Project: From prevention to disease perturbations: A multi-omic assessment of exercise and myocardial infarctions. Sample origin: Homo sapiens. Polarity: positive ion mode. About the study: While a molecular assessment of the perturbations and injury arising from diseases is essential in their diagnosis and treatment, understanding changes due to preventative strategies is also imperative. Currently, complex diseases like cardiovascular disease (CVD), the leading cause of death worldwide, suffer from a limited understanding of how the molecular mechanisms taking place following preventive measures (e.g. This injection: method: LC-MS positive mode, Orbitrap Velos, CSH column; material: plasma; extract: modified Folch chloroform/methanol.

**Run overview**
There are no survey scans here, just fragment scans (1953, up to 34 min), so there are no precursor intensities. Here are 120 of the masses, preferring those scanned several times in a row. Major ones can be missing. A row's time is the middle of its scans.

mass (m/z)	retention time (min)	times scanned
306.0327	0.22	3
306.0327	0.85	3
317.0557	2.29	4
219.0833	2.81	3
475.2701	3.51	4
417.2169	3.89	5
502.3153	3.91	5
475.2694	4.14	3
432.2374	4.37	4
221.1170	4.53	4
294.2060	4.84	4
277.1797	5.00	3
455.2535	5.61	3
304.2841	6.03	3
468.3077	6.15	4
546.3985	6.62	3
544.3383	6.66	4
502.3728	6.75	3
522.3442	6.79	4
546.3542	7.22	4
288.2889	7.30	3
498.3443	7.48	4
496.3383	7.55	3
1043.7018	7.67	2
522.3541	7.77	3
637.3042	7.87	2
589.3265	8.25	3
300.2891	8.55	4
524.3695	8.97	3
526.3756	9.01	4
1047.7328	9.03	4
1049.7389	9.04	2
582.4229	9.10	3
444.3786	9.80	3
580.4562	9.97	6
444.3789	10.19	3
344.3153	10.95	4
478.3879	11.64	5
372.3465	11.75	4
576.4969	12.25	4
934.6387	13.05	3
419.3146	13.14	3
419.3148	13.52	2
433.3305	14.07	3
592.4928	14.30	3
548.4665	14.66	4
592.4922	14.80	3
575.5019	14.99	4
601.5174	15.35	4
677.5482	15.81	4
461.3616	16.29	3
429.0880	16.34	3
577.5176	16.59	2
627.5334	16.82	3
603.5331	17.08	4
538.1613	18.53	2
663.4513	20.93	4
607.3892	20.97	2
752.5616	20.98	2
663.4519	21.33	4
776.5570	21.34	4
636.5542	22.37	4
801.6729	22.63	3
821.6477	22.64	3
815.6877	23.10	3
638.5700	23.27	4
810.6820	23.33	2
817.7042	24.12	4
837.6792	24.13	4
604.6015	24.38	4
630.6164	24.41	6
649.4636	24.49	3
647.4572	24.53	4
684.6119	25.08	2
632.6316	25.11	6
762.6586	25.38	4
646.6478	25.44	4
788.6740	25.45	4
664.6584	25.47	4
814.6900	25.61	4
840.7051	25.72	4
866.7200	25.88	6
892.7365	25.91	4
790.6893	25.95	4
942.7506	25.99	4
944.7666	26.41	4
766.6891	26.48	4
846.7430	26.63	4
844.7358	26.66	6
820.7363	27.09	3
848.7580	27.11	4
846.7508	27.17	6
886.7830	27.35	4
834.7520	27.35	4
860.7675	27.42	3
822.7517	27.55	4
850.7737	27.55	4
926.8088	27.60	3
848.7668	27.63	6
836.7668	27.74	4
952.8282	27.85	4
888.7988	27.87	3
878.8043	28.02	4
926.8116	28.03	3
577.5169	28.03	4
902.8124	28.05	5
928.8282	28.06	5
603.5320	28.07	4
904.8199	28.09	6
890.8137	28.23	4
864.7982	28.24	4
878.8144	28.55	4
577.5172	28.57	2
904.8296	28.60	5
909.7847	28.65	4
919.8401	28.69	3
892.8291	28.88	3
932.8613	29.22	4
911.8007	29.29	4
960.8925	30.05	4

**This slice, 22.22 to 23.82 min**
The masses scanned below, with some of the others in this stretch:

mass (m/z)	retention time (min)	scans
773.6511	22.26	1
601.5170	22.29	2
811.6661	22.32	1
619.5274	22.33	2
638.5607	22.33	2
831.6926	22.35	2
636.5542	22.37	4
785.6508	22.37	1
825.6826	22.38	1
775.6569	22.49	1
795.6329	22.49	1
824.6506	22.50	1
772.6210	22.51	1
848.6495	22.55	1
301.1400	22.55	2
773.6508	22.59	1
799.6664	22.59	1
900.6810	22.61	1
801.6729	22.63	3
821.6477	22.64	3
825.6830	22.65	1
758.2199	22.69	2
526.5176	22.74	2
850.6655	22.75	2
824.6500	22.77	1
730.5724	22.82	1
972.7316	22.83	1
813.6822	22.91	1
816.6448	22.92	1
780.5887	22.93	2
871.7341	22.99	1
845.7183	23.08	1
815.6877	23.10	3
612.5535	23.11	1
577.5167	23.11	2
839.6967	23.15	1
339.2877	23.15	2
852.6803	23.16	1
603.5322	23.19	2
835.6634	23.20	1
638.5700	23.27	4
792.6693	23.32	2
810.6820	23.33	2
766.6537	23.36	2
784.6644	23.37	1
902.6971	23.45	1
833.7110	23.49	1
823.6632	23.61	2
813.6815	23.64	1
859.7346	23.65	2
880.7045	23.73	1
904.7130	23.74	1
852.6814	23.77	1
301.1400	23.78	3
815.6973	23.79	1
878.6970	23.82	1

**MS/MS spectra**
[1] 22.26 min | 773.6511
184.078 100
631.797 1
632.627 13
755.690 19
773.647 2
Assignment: The ion is C44H90N2O6P+. Much of the strong signal is not assigned to this ion.

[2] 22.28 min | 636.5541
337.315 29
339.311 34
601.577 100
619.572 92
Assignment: Ion formula probably C39H74NO5+. This scan alone may not settle the call. Much of the strong signal is not assigned to this ion.

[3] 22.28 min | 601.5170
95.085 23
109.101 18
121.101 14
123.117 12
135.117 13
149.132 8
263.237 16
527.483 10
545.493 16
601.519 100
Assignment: Ion formula probably C39H69O4+.
Peak formulas, by exact mass:
- 95.085 = C7H11+
- 109.101 = C8H13+
- 121.101 = C9H13+
- 123.117 = C9H15+
- 135.117 = C10H15+
- 149.132 = C11H17+
- 263.237 = C18H31O+
- 527.483 = C36H63O2+ loss of C3H6O2
- 545.493 = C36H65O3+ loss of C3H4O
- 601.519 = C39H69O4+ precursor

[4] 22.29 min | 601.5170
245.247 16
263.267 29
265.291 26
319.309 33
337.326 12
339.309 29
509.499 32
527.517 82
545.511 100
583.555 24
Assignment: Ion formula probably C39H69O4+. This scan alone may not settle the call. Much of the strong signal is not assigned to this ion.

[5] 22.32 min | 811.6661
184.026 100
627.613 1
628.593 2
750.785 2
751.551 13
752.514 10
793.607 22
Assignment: Ion formula probably C47H92N2O6P+. This scan alone may not settle the call.

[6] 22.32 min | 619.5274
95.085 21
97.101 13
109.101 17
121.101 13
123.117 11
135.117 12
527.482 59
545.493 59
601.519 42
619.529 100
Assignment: Ion C39H71O5+, likely [M+H]+ of C39H70O5; structure open.
Peak formulas, by exact mass:
- 95.085 = C7H11+
- 97.101 = C7H13+
- 109.101 = C8H13+
- 121.101 = C9H13+
- 123.117 = C9H15+
- 135.117 = C10H15+
- 527.482 = C36H63O2+ loss of C3H8O3
- 545.493 = C36H65O3+ loss of C3H6O2
- 601.519 = C39H69O4+ loss of H2O
- 619.529 = C39H71O5+ precursor

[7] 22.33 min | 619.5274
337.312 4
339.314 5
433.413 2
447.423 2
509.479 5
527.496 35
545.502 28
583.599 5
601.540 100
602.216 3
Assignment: Ion formula probably C39H71O5+. This scan alone may not settle the call. Much of the strong signal is not assigned to this ion.

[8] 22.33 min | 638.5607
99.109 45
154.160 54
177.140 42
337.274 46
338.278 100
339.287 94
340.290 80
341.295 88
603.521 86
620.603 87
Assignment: Ion formula probably C39H74NO5+. The selected precursor is its M+2 isotope peak.

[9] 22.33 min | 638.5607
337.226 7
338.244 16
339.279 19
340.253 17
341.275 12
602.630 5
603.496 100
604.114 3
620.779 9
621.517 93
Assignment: Ion formula probably C39H74NO5+. The selected precursor is its M+2 isotope peak.

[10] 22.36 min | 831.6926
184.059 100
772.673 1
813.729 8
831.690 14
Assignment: Ion formula probably C47H96N2O7P+. This scan alone may not settle the call.

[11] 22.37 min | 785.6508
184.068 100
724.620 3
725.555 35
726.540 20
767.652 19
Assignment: The ion is C45H90N2O6P+.

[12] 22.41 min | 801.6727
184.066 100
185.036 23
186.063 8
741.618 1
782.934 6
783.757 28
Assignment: The ion is C46H92N2O6P+. The selected precursor is its M+2 isotope peak.

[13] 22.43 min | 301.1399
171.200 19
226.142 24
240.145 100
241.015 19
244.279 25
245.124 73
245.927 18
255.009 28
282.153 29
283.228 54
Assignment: Ion formula probably C16H22NaO4+. This scan alone may not settle the call.

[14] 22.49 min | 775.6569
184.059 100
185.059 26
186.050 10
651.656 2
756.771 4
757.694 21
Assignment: Ion formula probably C44H90N2O6P+. The selected precursor is its M+2 isotope peak.

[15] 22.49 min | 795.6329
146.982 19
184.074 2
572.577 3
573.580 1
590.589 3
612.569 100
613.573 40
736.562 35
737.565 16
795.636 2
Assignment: Ion C44H89N2NaO6P+, likely [M+Na]+ of C44H89N2O6P; structure open. Likely class: Sphingolipids.
Peak formulas, by exact mass:
- 146.982 = C2H5NaO4P+
- 736.562 = C41H80NNaO6P+ loss of C3H9N
- 795.636 = C44H89N2NaO6P+ precursor

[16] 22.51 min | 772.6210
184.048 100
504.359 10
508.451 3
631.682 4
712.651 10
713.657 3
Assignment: Ion formula probably C44H87NO7P+.

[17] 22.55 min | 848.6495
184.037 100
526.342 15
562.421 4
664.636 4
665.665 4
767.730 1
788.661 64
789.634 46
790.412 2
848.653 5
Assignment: Ion C50H91NO7P+, likely [M+H]+ of C50H90NO7P; structure open. This scan alone may not settle the call.
Peak formulas, by exact mass:
- 184.037 = C4H11NO5P+
- 526.342 = C29H51O6P+•
- 562.421 = C30H61NO6P+
- 848.653 = C50H91NO7P+ precursor

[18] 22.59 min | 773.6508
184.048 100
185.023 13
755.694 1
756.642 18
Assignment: Ion formula probably C44H90N2O6P+.

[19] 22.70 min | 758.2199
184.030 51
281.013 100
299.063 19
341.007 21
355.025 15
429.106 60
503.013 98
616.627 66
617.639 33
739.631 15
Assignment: Likely siloxane background ion. This scan alone may not settle the call.

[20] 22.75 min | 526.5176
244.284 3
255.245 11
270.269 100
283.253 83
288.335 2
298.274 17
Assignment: The ion is C33H68NO3+. This scan alone may not settle the call.

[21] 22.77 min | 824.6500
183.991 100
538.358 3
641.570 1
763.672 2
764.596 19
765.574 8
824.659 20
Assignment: Ion C48H91NO7P+, likely [M+H]+ of C48H90NO7P; structure open. This scan alone may not settle the call.
Peak formulas, by exact mass:
- 183.991 = C7H5O4P+•
- 764.596 = C45H83NO6P+ loss of C3H8O
- 824.659 = C48H91NO7P+ precursor

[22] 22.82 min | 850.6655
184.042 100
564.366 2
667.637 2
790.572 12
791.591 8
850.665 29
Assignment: Ion formula probably C50H93NO7P+. This scan alone may not settle the call.

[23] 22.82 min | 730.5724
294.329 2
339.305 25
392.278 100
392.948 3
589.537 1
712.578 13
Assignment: The ion is C41H81NO7P+. Likely class: Glycerophospholipids. This scan alone may not settle the call.
Peak formulas, by exact mass:
- 339.305 = C25H39+
- 392.278 = C23H38NO4+

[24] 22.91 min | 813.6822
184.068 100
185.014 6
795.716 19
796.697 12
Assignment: Ion formula probably C47H94N2O6P+.

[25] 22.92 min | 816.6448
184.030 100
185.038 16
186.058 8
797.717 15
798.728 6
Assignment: Probably PC 38:1, C46H90NO8P, as [M+H]+.

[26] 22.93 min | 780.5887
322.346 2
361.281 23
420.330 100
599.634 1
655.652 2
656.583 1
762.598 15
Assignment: Ion formula probably C45H83NO7P+.

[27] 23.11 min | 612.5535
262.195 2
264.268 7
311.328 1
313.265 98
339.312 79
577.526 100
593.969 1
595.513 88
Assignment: Ion formula probably C37H74NO5+.

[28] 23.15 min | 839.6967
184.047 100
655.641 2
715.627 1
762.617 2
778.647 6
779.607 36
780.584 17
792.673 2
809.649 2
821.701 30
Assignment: Ion formula probably C49H96N2O6P+. This scan alone may not settle the call.

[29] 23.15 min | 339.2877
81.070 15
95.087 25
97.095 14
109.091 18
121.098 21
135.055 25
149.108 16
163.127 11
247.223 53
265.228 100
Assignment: The ion is C21H39O3+. This scan alone may not settle the call. Much of the strong signal is not assigned to this ion.

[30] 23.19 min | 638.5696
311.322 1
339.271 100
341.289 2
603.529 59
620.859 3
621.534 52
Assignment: Ion formula probably C39H76NO5+.

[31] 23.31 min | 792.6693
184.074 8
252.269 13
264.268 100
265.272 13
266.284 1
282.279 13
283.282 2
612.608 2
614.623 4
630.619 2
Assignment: Tentatively the lipid HexCer 42:2;O2 (C48H91NO8, [M+H-H2O]+).
Peak formulas, by exact mass:
- 252.269 = C17H34N+
- 264.268 = C18H34N+
- 282.279 = C18H36NO+
- 614.623 = C42H80NO+

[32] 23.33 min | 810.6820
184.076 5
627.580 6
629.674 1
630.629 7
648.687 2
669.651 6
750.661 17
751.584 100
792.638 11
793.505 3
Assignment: The ion is C48H92NO8+. This scan alone may not settle the call. Much of the strong signal is not assigned to this ion.

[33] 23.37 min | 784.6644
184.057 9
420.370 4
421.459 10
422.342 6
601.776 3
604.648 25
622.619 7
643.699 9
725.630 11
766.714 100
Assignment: Ion formula probably C46H90NO8+. This scan alone may not settle the call. Much of the strong signal is not assigned to this ion.

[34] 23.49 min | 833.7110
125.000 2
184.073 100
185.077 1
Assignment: Ion C47H98N2O7P+, likely [M+H]+ of C47H97N2O7P; structure open.
Peak formulas, by exact mass:
- 184.073 = C5H15NO4P+

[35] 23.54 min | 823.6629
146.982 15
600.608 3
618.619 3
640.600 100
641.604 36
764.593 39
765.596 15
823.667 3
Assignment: Ion C46H93N2NaO6P+, likely [M+Na]+ of C46H93N2O6P; structure open. Likely class: Sphingolipids.
Peak formulas, by exact mass:
- 146.982 = C2H5NaO4P+
- 764.593 = C43H84NNaO6P+ loss of C3H9N
- 823.667 = C46H93N2NaO6P+ precursor

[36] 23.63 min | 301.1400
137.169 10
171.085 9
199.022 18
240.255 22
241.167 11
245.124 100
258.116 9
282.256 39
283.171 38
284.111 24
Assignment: Ion formula probably C16H22NaO4+. This scan alone may not settle the call.

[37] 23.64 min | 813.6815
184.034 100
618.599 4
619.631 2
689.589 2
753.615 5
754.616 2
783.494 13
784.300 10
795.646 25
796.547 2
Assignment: Ion formula probably C47H94N2O6P+. Much of the strong signal is not assigned to this ion.

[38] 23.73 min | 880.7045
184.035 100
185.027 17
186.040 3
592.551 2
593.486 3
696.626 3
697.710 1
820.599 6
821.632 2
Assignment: Ion formula probably C52H97NO7P+. The selected precursor is its M+2 isotope peak.

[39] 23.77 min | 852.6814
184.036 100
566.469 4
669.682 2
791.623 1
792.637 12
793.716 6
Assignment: Ion formula probably C50H95NO7P+. This scan alone may not settle the call.

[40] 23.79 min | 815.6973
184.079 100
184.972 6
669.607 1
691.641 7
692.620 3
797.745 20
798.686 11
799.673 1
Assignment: The ion is C47H96N2O6P+. Much of the strong signal is not assigned to this ion.

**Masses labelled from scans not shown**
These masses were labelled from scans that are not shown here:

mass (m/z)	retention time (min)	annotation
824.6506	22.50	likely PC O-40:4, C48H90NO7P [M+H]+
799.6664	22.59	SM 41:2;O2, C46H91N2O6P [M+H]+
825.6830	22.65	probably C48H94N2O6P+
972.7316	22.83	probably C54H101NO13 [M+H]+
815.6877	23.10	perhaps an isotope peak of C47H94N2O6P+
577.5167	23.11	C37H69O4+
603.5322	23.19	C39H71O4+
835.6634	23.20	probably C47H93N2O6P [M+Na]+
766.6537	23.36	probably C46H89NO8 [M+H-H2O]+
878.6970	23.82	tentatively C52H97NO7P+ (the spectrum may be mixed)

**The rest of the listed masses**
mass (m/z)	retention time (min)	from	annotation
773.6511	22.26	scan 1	probably C44H90N2O6P+ (the spectrum may be mixed)
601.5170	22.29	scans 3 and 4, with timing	probably [M+H-H2O]+ of the molecule that gives 619.5274 (C39H70O5)
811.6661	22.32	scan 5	tentatively C47H92N2O6P+
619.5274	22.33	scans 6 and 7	probably C39H70O5 [M+H]+
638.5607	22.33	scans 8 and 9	perhaps an isotope peak of C39H74NO5+
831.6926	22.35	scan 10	tentatively C47H96N2O7P+
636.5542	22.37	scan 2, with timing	probably [M+NH4]+ of the molecule that gives 619.5274 (C39H70O5)
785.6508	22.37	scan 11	probably C45H90N2O6P+
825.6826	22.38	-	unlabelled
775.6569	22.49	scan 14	perhaps an isotope peak of C44H90N2O6P+
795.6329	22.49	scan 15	probably C44H89N2O6P [M+Na]+
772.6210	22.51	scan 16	tentatively C44H87NO7P+
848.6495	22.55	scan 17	probably C50H90NO7P [M+H]+
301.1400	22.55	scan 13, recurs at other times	tentatively C16H22NaO4+ (perhaps background, or a peak's tail)
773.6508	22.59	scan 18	tentatively C44H90N2O6P+
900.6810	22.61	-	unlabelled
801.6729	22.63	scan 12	perhaps an isotope peak of C46H92N2O6P+
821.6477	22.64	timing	probably [M+Na]+ of the molecule that gives 799.6664 (SM 41:2;O2)
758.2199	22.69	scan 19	probably a siloxane background ion
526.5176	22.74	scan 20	probably C33H68NO3+
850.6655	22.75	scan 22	tentatively C50H93NO7P+
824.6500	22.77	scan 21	probably C48H90NO7P [M+H]+
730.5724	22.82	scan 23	probably C41H81NO7P+
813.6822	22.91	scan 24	tentatively C47H94N2O6P+
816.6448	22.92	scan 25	likely PC 38:1, C46H90NO8P [M+H]+
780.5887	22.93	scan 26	tentatively C45H83NO7P+
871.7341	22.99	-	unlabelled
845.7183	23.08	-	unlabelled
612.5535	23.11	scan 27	tentatively C37H74NO5+
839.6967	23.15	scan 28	tentatively C49H96N2O6P+
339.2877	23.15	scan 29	probably C21H39O3+ (the spectrum may be mixed)
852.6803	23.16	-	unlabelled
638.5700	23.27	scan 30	tentatively C39H76NO5+
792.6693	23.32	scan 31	tentatively HexCer 42:2;O2, C48H91NO8 [M+H-H2O]+
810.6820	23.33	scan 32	probably C48H92NO8+ (the spectrum may be mixed)
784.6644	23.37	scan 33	tentatively C46H90NO8+ (the spectrum may be mixed)
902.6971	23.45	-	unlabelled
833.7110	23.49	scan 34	probably C47H97N2O7P [M+H]+
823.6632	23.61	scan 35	probably C46H93N2O6P [M+Na]+
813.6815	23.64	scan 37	tentatively C47H94N2O6P+ (the spectrum may be mixed)
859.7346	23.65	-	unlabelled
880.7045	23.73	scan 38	perhaps an isotope peak of C52H97NO7P+
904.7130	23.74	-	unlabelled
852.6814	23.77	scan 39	tentatively C50H95NO7P+
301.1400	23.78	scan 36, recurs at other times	tentatively C16H22NaO4+ (perhaps background, or a peak's tail)
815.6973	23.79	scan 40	probably C47H96N2O6P+ (the spectrum may be mixed)

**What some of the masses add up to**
- At 22.33 min, 3 masses probably come from one molecule, C39H70O5: 619.5274 [M+H]+, 636.5542 [M+NH4]+ and 601.5170 [M+H-H2O]+.
- At 22.59 min, 2 masses probably come from one molecule, SM 41:2;O2 (C46H91N2O6P): 799.6664 [M+H]+ and 821.6477 [M+Na]+.